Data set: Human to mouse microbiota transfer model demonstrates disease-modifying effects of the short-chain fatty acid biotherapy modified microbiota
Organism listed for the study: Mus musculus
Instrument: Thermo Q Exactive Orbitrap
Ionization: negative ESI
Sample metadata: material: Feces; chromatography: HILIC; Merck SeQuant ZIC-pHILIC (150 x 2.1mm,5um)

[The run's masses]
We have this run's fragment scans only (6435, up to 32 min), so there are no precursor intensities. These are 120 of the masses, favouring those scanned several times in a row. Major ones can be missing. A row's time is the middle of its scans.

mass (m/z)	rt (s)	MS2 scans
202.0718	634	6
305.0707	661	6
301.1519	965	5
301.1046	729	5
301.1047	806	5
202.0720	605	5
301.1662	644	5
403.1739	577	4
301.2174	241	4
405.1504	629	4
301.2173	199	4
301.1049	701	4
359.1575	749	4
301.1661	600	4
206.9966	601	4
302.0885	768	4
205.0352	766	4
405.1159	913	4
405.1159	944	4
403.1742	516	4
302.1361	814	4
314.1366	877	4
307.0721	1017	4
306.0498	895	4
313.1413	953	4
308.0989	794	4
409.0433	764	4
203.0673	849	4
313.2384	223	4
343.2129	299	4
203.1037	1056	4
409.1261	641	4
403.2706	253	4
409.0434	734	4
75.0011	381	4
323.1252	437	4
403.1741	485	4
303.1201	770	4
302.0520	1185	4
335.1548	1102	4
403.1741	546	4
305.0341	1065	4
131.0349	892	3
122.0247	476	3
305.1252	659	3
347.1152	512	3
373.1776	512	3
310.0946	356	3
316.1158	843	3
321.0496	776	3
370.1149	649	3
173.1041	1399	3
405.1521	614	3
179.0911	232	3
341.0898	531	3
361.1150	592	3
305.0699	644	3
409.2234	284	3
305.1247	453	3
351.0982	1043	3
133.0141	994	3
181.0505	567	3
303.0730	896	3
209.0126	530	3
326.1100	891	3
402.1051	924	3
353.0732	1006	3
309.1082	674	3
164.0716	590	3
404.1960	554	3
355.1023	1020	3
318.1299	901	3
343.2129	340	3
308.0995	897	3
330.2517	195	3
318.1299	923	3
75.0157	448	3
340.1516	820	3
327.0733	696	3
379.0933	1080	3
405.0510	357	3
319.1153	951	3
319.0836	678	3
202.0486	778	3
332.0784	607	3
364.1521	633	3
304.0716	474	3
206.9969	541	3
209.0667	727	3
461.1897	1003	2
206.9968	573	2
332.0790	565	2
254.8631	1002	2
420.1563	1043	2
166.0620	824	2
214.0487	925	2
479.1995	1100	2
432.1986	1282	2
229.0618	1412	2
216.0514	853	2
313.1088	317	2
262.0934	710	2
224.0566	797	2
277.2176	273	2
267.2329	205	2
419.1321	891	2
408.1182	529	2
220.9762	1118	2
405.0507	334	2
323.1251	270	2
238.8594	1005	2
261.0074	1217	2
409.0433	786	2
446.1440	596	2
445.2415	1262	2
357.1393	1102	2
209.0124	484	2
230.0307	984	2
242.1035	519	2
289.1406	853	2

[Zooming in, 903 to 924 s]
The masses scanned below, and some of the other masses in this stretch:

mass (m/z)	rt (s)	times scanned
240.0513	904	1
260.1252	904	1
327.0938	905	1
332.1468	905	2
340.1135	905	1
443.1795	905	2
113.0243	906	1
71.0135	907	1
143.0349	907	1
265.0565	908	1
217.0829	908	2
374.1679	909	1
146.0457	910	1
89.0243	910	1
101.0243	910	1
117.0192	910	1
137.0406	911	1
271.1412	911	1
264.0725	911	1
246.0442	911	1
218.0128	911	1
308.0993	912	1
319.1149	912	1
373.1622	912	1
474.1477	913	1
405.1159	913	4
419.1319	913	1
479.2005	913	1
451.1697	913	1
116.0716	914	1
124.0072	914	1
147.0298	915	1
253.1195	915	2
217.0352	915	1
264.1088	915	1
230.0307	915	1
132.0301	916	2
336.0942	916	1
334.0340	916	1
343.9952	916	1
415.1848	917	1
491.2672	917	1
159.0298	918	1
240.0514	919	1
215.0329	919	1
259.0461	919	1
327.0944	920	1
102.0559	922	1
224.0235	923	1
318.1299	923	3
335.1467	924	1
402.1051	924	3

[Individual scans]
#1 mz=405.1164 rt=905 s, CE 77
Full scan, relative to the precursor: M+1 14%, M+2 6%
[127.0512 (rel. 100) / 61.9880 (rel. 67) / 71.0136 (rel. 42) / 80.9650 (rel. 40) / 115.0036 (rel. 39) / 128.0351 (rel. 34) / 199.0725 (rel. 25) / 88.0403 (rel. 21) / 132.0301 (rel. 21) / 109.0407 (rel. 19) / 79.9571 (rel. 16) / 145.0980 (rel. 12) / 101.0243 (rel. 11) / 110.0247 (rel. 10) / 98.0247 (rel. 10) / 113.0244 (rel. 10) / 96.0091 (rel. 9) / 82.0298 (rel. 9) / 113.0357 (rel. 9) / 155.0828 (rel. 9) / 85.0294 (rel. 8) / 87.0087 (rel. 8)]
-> By mass alone: 155.0828 C7H11N2O2-, 145.0980 C6H13N2O2-, 128.0351 C5H6NO3-, 127.0512 C5H7N2O2-, 115.0036 C4H3O4-, 113.0357 C4H5N2O2-, 113.0244 C5H5O3-, 110.0247 C5H4NO2-, 109.0407 C5H5N2O-, 101.0243 C4H5O3-, 98.0247 C4H4NO2-, 96.0091 C4H2NO2-, 88.0403 C3H6NO2-, 87.0087 C3H3O3-, 85.0294 C4H5O2-, 82.0298 C4H4NO-, 71.0136 C3H3O2-. Candidate ion formulas, none certain: C16H17N6O7- 0.21; C16H25N2O6S2- 0.14; C15H21N2O11- 0.09.

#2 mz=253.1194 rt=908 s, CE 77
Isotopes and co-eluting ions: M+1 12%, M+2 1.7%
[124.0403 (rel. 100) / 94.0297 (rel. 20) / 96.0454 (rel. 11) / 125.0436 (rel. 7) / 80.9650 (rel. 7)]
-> Likely formula C12H18N2O4 ([M-H]-, ion C12H17N2O4-). Estimated probability 0.98.
Annotated peaks: 124.0403 C6H6NO2-; 96.0454 C5H6NO-; 94.0297 C5H4NO-
Possible structures for C12H18N2O4 [M-H]- (probability): 0.08 pyrraline, NC(CCCCn1c(C=O)ccc1CO)C(=O)O; 0.03 O=Cc1ccc(CO)n1CCCC(=O)NCCO (in silico); 0.89 not listed

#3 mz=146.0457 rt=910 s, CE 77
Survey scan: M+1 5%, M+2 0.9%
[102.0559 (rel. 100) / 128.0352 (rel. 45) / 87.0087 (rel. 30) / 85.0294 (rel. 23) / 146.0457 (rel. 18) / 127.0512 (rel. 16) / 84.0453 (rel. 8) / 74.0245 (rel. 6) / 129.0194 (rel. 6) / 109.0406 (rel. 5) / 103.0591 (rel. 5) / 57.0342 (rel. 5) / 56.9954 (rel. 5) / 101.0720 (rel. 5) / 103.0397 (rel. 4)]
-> Composition C5H8NO4-; not identified further. Estimated probability 1.00. Class: Carboxylic acids and derivatives.
Annotated peaks: 146.0457 C5H8NO4- (precursor); 129.0194 C5H5O4- loss of NH3; 128.0352 C5H6NO3- loss of H2O; 103.0397 C4H7O3- loss of HNCO; 102.0559 C4H8NO2- loss of CO2; 87.0087 C3H3O3- loss of C2H5NO; 85.0294 C4H5O2- loss of CH3NO2; 84.0453 C4H6NO- loss of CH2O3; 74.0245 C2H4NO2- loss of C3H4O2; 57.0342 C3H5O- loss of C2H3NO3

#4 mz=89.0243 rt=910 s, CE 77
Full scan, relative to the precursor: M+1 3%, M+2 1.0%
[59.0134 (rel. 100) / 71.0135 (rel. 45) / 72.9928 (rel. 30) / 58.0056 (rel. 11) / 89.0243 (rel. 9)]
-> Composition C3H5O3-; not identified further. Estimated probability 1.00. Class: Organooxygen compounds.
Annotated peaks: 89.0243 C3H5O3- (precursor); 72.9928 C2HO3- loss of CH4; 71.0135 C3H3O2- loss of H2O; 59.0134 C2H3O2- loss of CH2O

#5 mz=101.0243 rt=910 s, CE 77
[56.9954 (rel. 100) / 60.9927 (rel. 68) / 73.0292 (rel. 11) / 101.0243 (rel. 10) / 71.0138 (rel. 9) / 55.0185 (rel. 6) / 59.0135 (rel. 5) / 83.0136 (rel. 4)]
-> Composition C4H5O3-; not identified further. Some main peaks are unassigned, so the spectrum may be mixed. The spectrum may be mixed.

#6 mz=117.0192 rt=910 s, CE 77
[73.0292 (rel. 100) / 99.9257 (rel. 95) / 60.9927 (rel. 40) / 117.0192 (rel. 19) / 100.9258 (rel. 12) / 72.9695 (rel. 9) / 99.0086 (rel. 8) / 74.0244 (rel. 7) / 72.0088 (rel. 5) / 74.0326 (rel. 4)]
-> Composition C4H5O4-; not identified further. Estimated probability 1.00.
Annotated peaks: 117.0192 C4H5O4- (precursor); 99.0086 C4H3O3- loss of H2O; 73.0292 C3H5O2- loss of CO2; 60.9927 CHO3- loss of C3H4O

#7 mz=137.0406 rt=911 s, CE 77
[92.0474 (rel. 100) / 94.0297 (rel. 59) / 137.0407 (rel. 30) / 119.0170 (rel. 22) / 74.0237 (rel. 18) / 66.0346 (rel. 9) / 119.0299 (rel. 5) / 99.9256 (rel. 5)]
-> No annotation.

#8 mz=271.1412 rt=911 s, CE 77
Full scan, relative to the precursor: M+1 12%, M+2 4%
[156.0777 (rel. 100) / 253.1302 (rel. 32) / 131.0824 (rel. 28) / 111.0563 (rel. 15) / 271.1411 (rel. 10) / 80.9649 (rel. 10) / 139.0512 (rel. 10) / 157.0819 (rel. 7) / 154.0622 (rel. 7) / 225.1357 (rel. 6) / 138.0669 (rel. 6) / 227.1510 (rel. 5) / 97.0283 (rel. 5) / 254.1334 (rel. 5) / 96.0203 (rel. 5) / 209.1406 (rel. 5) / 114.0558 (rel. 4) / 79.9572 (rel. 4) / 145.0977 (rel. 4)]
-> Composition C11H19N4O4-; not identified further. Estimated probability 0.93.
Annotated peaks: 271.1411 C11H19N4O4- (precursor); 253.1302 C11H17N4O3- loss of H2O; 227.1510 C10H19N4O2- loss of CO2; 225.1357 C10H17N4O2- loss of CH2O2; 209.1406 C10H17N4O- loss of CH2O3; 156.0777 C6H10N3O2-; 154.0622 C6H8N3O2-; 145.0977 C6H13N2O2-; 139.0512 C6H7N2O2-; 138.0669 C6H8N3O-; 131.0824 C5H11N2O2-; 114.0558 C5H8NO2-; 111.0563 C5H7N2O-; 96.0203 C3H2N3O-

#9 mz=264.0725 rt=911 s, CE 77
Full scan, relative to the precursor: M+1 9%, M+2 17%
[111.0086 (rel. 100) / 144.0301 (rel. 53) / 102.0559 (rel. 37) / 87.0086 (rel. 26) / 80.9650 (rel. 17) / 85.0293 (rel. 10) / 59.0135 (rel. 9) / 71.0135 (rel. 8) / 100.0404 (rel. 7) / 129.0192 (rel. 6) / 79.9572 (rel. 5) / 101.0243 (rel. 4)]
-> Likely formula C9H15NO8 ([M-H]-, ion C9H14NO8-). Estimated probability 0.93.
Annotated peaks: 144.0301 C5H6NO4-; 129.0192 C5H5O4-; 111.0086 C5H3O3-; 102.0559 C4H8NO2-; 101.0243 C4H5O3-; 100.0404 C4H6NO2-; 87.0086 C3H3O3-; 85.0293 C4H5O2-; 71.0135 C3H3O2-; 59.0135 C2H3O2-

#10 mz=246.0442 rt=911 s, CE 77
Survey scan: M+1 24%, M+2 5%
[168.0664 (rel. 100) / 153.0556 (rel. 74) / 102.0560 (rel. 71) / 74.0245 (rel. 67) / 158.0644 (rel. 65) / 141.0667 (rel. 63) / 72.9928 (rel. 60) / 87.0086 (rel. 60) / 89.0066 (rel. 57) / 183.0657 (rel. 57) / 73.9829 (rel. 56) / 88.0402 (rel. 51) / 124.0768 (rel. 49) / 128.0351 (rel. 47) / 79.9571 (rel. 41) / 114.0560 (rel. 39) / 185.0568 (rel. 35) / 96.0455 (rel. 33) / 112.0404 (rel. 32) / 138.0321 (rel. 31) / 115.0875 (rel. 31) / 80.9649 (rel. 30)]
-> Tentative composition C9H12NO5S-. Estimated probability 0.54.
Annotated peaks: 183.0657 C9H11O4- loss of HNOS; 168.0664 C8H10NO3- loss of CH2O2S; 158.0644 C7H12NOS- loss of C2O4; 153.0556 C8H9O3- loss of CH3NO2S; 138.0321 C7H6O3-•; 128.0351 C5H6NO3-; 124.0768 C7H10NO-; 114.0560 C5H8NO2-; 112.0404 C5H6NO2-; 102.0560 C4H8NO2-; 96.0455 C5H6NO-; 89.0066 C3H5OS-; 88.0402 C3H6NO2-; 87.0086 C3H3O3-; 80.9649 HO3S-; 74.0245 C2H4NO2-; 72.9928 C2HO3-

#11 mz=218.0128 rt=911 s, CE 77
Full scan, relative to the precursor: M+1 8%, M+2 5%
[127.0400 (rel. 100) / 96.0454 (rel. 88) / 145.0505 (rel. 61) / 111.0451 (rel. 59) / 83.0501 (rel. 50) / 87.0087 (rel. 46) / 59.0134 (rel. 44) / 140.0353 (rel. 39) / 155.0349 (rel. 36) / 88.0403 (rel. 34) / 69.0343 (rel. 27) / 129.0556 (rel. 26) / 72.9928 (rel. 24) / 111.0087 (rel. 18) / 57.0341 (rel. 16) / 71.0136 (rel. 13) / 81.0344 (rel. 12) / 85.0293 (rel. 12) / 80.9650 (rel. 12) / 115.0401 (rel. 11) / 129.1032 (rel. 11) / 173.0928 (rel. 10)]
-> Tentative composition C7H8NO5S-. Estimated probability 0.60.
Annotated peaks: 155.0349 C7H7O4- loss of HNOS; 140.0353 C6H6NO3- loss of CH2O2S; 127.0400 C6H7O3- loss of CHNO2S; 115.0401 C5H7O3-; 111.0451 C6H7O2-; 111.0087 C5H3O3-; 96.0454 C5H6NO-; 88.0403 C3H6NO2-; 87.0087 C3H3O3-; 85.0293 C4H5O2-; 83.0501 C5H7O-; 81.0344 C5H5O-; 80.9650 HO3S-; 72.9928 C2HO3-; 71.0136 C3H3O2-; 69.0343 C4H5O-; 59.0134 C2H3O2-; 57.0341 C3H5O-

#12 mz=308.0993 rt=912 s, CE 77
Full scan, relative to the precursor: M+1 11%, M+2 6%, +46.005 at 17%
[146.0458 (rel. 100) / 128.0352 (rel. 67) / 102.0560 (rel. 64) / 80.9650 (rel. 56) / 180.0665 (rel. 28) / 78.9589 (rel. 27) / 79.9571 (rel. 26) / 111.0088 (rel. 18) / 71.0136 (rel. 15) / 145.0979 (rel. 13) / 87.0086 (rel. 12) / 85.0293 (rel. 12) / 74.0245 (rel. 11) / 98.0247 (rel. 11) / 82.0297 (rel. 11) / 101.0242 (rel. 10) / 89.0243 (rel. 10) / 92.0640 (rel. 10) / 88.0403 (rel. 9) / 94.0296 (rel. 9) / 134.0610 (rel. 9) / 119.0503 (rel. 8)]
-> Tentative composition C11H18NO9-. This spectrum alone may not be enough to confirm it. Estimated probability 0.55.
Annotated peaks: 180.0665 C9H10NO3-; 146.0458 C5H8NO4-; 134.0610 C8H8NO-; 128.0352 C5H6NO3-; 119.0503 C8H7O-; 111.0088 C5H3O3-; 102.0560 C4H8NO2-; 101.0242 C4H5O3-; 98.0247 C4H4NO2-; 94.0296 C5H4NO-; 89.0243 C3H5O3-; 88.0403 C3H6NO2-; 87.0086 C3H3O3-; 85.0293 C4H5O2-; 82.0297 C4H4NO-; 74.0245 C2H4NO2-; 71.0136 C3H3O2-

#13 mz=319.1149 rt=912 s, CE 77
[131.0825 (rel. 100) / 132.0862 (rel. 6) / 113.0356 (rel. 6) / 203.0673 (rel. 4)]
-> Candidate ion formulas, none certain: C12H19N2O8- 0.83; C13H23N2O3S2- 0.11. If right, neutral C12H20N2O8, [M-H]-. Under C12H19N2O8-: assigned product ions: 203.0673 C7H11N2O5-, 131.0825 C5H11N2O2-, 113.0356 C4H5N2O2-. The spectrum may be mixed.

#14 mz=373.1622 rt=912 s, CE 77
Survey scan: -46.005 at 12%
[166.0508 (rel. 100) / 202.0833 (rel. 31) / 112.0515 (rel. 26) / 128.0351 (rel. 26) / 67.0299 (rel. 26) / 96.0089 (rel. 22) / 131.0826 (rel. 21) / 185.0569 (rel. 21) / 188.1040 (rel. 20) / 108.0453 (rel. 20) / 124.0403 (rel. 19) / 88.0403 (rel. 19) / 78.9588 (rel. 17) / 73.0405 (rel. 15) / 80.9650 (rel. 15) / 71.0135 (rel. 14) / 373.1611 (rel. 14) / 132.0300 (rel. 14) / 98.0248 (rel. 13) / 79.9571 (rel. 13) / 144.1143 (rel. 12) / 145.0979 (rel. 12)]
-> By mass alone: 145.0979 C6H13N2O2-, 144.1143 C6H14N3O-, 131.0826 C5H11N2O2-, 128.0351 C5H6NO3-, 124.0403 C6H6NO2-, 112.0515 C4H6N3O-, 108.0453 C6H6NO-, 98.0248 C4H4NO2-, 96.0089 C4H2NO2-, 88.0403 C3H6NO2-, 73.0405 C2H5N2O-, 71.0135 C3H3O2-, 67.0299 C3H3N2-.

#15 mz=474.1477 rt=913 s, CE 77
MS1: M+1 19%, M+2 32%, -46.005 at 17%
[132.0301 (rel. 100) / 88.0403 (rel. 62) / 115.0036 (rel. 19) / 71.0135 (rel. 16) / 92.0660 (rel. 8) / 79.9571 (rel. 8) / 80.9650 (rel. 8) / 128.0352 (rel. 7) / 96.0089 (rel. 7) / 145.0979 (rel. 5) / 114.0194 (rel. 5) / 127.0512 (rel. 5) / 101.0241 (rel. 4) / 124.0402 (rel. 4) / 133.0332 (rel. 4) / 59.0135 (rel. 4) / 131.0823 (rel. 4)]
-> By mass alone: 145.0979 C6H13N2O2-, 128.0352 C5H6NO3-, 115.0036 C4H3O4-, 114.0194 C4H4NO3-, 96.0089 C4H2NO2-, 88.0403 C3H6NO2-, 71.0135 C3H3O2-.

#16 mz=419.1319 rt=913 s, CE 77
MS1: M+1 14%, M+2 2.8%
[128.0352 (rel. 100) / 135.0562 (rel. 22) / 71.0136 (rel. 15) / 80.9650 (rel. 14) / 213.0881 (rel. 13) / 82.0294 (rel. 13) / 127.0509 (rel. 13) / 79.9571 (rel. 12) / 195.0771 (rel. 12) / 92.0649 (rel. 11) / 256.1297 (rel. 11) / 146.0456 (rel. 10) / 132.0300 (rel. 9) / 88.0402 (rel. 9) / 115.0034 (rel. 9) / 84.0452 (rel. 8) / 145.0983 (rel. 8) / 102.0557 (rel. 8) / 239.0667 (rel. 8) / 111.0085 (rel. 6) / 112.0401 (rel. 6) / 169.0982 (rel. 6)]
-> By mass alone: 169.0982 C8H13N2O2-, 146.0456 C5H8NO4-, 145.0983 C6H13N2O2-, 128.0352 C5H6NO3-, 127.0509 C5H7N2O2-, 115.0034 C4H3O4-, 112.0401 C5H6NO2-, 111.0085 C5H3O3-, 102.0557 C4H8NO2-, 88.0402 C3H6NO2-, 84.0452 C4H6NO-, 82.0294 C4H4NO-, 71.0136 C3H3O2-. Candidate ion formulas, none certain: C17H27N2O6S2- 0.21; C17H19N6O7- 0.20.

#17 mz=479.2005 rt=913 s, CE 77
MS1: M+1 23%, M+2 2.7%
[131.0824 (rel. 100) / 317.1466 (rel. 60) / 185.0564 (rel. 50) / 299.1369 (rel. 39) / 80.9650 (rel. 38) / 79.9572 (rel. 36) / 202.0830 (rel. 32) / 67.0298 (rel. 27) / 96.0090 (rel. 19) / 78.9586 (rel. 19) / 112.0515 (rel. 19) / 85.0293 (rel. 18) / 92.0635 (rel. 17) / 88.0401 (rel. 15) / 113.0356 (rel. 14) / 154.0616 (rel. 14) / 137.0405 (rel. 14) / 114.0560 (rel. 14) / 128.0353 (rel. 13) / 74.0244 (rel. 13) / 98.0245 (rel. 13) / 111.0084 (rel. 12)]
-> Precursor loses C6H10O5 to 317.1466, C6H12O6 to 299.1369. By mass alone: 154.0616 C6H8N3O2-, 131.0824 C5H11N2O2-, 128.0353 C5H6NO3-, 114.0560 C5H8NO2-, 113.0356 C4H5N2O2-, 112.0515 C4H6N3O-, 111.0084 C5H3O3-, 98.0245 C4H4NO2-, 96.0090 C4H2NO2-, 88.0401 C3H6NO2-, 85.0293 C4H5O2-, 74.0244 C2H4NO2-, 67.0298 C3H3N2-.

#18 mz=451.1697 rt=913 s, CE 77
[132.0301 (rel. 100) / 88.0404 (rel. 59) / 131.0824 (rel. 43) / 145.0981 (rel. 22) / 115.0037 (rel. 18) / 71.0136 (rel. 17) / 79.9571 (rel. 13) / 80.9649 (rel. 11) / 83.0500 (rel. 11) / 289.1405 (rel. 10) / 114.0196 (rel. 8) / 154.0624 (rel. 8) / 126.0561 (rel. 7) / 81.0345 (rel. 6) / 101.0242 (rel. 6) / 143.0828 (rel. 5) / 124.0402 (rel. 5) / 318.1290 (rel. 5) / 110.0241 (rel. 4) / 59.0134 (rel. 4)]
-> Candidate ion formulas, none certain: C25H27N2O4S- 0.53; C17H23N8O7- 0.21. If right, neutral C25H28N2O4S, [M-H]-. Under C25H27N2O4S-: fragment formulas: 318.1290 C24H16N-, 145.0981 C6H13N2O2-, 143.0828 C6H11N2O2-, 132.0301 C4H6NO4-, 131.0824 C5H11N2O2-, 126.0561 C6H8NO2-, 124.0402 C6H6NO2-, 115.0037 C4H3O4-, 114.0196 C4H4NO3-, 110.0241 C5H4NO2-, 101.0242 C4H5O3-, 88.0404 C3H6NO2-, 83.0500 C5H7O-, 81.0345 C5H5O-, 80.9649 HO3S-, 71.0136 C3H3O2-, 59.0134 C2H3O2-. The spectrum may be mixed.

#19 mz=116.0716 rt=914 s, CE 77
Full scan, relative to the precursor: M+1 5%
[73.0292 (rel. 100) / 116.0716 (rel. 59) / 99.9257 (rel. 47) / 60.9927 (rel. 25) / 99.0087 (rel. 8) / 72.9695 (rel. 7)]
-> By mass alone: 73.0292 C3H5O2-.

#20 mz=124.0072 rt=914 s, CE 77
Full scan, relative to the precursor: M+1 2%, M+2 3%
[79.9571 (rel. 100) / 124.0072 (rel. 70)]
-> Best structure, with high confidence: Taurine, NCCS(=O)(=O)O (C2H7NO3S, [M-H]-). Estimated probability 0.95. Class: Organic sulfonic acids and derivatives.
Possible structures for C2H7NO3S [M-H]- (probability): 0.95 Taurine, NCCS(=O)(=O)O; 0.05 not listed

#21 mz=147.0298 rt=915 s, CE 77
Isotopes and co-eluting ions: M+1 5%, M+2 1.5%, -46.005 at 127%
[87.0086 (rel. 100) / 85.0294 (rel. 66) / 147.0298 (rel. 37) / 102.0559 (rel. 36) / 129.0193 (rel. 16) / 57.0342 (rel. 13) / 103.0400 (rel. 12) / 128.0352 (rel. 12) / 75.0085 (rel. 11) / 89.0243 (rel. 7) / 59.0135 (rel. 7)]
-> Neutral formula C5H8O5 ([M-H]-); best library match Citramalic acid, SMILES CC(O)(CC(=O)O)C(=O)O. Compound class: Fatty Acyls.
Annotated peaks: 147.0298 C5H7O5- (precursor); 129.0193 C5H5O4- loss of H2O; 103.0400 C4H7O3- loss of CO2; 87.0086 C3H3O3- loss of C2H4O2; 85.0294 C4H5O2- loss of CH2O3; 59.0135 C2H3O2- acetate or sugar cross-ring ion; 57.0342 C3H5O- loss of C2H2O4

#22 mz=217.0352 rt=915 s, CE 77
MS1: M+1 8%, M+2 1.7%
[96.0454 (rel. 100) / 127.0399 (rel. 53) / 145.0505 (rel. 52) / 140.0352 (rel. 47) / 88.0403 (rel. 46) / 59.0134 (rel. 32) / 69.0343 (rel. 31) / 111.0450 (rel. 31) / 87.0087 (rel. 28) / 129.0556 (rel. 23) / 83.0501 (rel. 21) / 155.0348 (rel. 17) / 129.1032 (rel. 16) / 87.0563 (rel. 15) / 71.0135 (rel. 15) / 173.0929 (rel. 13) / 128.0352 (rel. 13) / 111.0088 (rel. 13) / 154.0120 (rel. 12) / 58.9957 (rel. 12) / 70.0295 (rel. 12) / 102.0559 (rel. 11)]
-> Composition C8H9O7-; not identified further. Estimated probability 0.91.
Annotated peaks: 155.0348 C7H7O4- loss of CH2O3; 145.0505 C6H9O4- loss of C2O3; 129.0556 C6H9O3- loss of C2O4; 127.0399 C6H7O3- loss of C2H2O4; 111.0450 C6H7O2-; 111.0088 C5H3O3-; 87.0087 C3H3O3-; 83.0501 C5H7O-; 71.0135 C3H3O2-; 69.0343 C4H5O-; 59.0134 C2H3O2-
Possible structures for C8H10O7 [M-H]- (probability): 0.14 1-hydroxypent-2-ene-1,2,5-tricarboxylic acid, O=C(O)CCC=C(C(=O)O)C(O)C(=O)O; 0.04 5-oxopentane-1,2,3-tricarboxylic acid, O=CCC(C(=O)O)C(CC(=O)O)C(=O)O; 0.03 1-oxopentane-1,2,5-tricarboxylic acid, O=C(O)CCCC(C(=O)O)C(=O)C(=O)O (in silico); 0.79 not listed

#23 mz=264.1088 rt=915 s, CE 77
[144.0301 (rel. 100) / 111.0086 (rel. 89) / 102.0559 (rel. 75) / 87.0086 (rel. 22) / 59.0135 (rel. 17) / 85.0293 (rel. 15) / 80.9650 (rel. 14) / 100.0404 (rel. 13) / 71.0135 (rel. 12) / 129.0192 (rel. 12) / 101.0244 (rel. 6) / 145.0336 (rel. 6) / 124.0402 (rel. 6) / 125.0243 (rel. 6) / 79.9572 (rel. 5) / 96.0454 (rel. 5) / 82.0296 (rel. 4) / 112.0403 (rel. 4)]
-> Likely formula C10H19NO7 ([M-H]-, ion C10H18NO7-). Estimated probability 0.94.
Annotated peaks: 144.0301 C5H6NO4-; 129.0192 C5H5O4-; 125.0243 C6H5O3-; 124.0402 C6H6NO2-; 112.0403 C5H6NO2-; 111.0086 C5H3O3-; 102.0559 C4H8NO2-; 101.0244 C4H5O3-; 100.0404 C4H6NO2-; 96.0454 C5H6NO-; 87.0086 C3H3O3-; 85.0293 C4H5O2-; 82.0296 C4H4NO-; 71.0135 C3H3O2-; 59.0135 C2H3O2-

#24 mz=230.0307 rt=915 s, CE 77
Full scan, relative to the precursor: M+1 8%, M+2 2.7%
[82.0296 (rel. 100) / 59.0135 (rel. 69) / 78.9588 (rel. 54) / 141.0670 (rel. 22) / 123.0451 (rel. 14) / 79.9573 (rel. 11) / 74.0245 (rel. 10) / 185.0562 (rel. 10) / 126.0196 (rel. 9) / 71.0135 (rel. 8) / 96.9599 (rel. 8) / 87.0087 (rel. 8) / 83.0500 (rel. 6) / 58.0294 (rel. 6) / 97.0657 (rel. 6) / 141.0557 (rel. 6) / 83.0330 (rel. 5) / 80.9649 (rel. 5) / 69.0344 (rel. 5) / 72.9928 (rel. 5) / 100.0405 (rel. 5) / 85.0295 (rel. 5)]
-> Tentative composition C8H8NO7-. Estimated probability 0.66.
Annotated peaks: 126.0196 C5H4NO3-; 123.0451 C7H7O2-; 100.0405 C4H6NO2-; 87.0087 C3H3O3-; 85.0295 C4H5O2-; 83.0500 C5H7O-; 82.0296 C4H4NO-; 74.0245 C2H4NO2-; 72.9928 C2HO3-; 71.0135 C3H3O2-; 69.0344 C4H5O-; 59.0135 C2H3O2-; 58.0294 C2H4NO-
Possible structures for C8H9NO7 [M-H]- (probability): 0.18 4-acetyloxy-5-oxopyrrolidine-1,2-dicarboxylic acid, CC(=O)OC1CC(C(=O)O)N(C(=O)O)C1=O; 0.05 O=C(O)CN=C1C(=O)OC(C(O)CO)C1=O; 0.77 not listed

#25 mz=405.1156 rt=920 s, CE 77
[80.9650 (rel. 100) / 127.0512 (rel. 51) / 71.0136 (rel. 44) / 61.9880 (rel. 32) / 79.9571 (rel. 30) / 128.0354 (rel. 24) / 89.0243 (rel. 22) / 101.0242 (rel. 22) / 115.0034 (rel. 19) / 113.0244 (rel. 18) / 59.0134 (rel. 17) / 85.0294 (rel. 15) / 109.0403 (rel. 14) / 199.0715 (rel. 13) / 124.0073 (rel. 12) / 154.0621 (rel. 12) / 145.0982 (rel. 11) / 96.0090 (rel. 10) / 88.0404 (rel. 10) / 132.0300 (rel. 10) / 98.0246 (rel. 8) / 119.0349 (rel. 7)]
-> Candidate ion formulas, none certain: C16H25N2O6S2- 0.72; C18H22N4O3PS- 0.28. Under C16H25N2O6S2-: assigned ions: 199.0715 C8H11N2O4-, 145.0982 C6H13N2O2-, 132.0300 C4H6NO4-, 128.0354 C5H6NO3-, 127.0512 C5H7N2O2-, 124.0073 C2H6NO3S-, 119.0349 C4H7O4-, 115.0034 C4H3O4-, 113.0244 C5H5O3-, 109.0403 C5H5N2O-, 101.0242 C4H5O3-, 98.0246 C4H4NO2-, 96.0090 C4H2NO2-, 89.0243 C3H5O3-, 88.0404 C3H6NO2-, 85.0294 C4H5O2-, 80.9650 HO3S-, 71.0136 C3H3O2-, 59.0134 C2H3O2-. The spectrum may be mixed.

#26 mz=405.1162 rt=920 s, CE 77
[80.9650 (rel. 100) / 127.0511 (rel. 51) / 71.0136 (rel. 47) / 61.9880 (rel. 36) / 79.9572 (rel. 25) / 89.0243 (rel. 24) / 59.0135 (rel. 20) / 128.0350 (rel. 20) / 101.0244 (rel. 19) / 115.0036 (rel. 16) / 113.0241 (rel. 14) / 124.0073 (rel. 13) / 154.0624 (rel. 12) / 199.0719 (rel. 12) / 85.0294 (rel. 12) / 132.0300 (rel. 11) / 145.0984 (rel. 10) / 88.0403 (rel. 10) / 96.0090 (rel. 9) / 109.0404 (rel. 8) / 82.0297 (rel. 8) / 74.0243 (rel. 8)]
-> Candidate ion formulas, none certain: C16H25N2O6S2- 0.75. Under C16H25N2O6S2-: assigned product ions: 199.0719 C8H11N2O4-, 145.0984 C6H13N2O2-, 132.0300 C4H6NO4-, 128.0350 C5H6NO3-, 127.0511 C5H7N2O2-, 124.0073 C2H6NO3S-, 115.0036 C4H3O4-, 113.0241 C5H5O3-, 109.0404 C5H5N2O-, 101.0244 C4H5O3-, 96.0090 C4H2NO2-, 89.0243 C3H5O3-, 88.0403 C3H6NO2-, 85.0294 C4H5O2-, 82.0297 C4H4NO-, 80.9650 HO3S-, 74.0243 C2H4NO2-, 71.0136 C3H3O2-, 59.0135 C2H3O2-. The spectrum may be mixed.

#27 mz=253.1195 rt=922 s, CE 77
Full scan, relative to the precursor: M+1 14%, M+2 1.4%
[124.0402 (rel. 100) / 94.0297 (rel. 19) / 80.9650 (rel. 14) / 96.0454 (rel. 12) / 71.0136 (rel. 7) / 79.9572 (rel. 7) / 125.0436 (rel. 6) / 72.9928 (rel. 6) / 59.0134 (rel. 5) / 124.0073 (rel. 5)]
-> Likely formula C12H18N2O4 ([M-H]-, ion C12H17N2O4-). Estimated probability 0.96.
Annotated peaks: 124.0402 C6H6NO2-; 96.0454 C5H6NO-; 94.0297 C5H4NO-; 72.9928 C2HO3-; 71.0136 C3H3O2-; 59.0134 C2H3O2-
Possible structures for C12H18N2O4 [M-H]- (probability): 0.08 pyrraline, NC(CCCCn1c(C=O)ccc1CO)C(=O)O; 0.03 O=Cc1ccc(CO)n1CCCC(=O)NCCO (in silico); 0.89 not listed

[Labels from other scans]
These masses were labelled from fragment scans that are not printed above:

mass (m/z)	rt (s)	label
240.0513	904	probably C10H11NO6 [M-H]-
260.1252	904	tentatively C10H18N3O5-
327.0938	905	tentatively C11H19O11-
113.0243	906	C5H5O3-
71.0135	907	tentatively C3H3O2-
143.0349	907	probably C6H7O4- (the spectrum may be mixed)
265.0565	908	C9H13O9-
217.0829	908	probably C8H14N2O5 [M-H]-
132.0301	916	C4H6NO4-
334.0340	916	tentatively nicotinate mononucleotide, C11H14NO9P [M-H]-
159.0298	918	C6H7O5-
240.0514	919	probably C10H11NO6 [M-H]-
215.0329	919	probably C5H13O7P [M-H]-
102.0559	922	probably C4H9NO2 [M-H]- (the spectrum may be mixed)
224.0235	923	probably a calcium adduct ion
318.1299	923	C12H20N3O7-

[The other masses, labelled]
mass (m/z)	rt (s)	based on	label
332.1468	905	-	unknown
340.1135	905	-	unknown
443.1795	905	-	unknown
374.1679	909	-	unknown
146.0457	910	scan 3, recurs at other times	C5H8NO4- (perhaps background, or a peak's tail)
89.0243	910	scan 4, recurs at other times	C3H5O3- (perhaps background, or a peak's tail)
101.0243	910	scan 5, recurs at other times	probably C4H5O3- (the spectrum may be mixed) (perhaps background, or a peak's tail)
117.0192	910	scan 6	C4H5O4-
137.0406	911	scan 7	unknown
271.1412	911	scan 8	C11H19N4O4-
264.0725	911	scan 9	probably C9H15NO8 [M-H]-
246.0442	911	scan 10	tentatively C9H12NO5S-
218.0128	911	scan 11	tentatively C7H8NO5S-
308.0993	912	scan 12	tentatively C11H18NO9-
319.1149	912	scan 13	unknown
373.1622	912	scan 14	unknown
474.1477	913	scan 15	unknown
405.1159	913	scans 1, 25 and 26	unknown
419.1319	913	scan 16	unknown
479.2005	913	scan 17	unknown
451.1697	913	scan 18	unknown
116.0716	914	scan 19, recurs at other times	unknown (perhaps background, or a peak's tail)
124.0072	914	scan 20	Taurine, C2H7NO3S [M-H]-
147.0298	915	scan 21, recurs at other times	putatively Citramalic acid, C5H8O5 [M-H]- (perhaps background, or a peak's tail)
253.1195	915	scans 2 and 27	probably C12H18N2O4 [M-H]-
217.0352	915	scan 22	C8H9O7-
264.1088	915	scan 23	probably C10H19NO7 [M-H]-
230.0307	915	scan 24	tentatively C8H8NO7-
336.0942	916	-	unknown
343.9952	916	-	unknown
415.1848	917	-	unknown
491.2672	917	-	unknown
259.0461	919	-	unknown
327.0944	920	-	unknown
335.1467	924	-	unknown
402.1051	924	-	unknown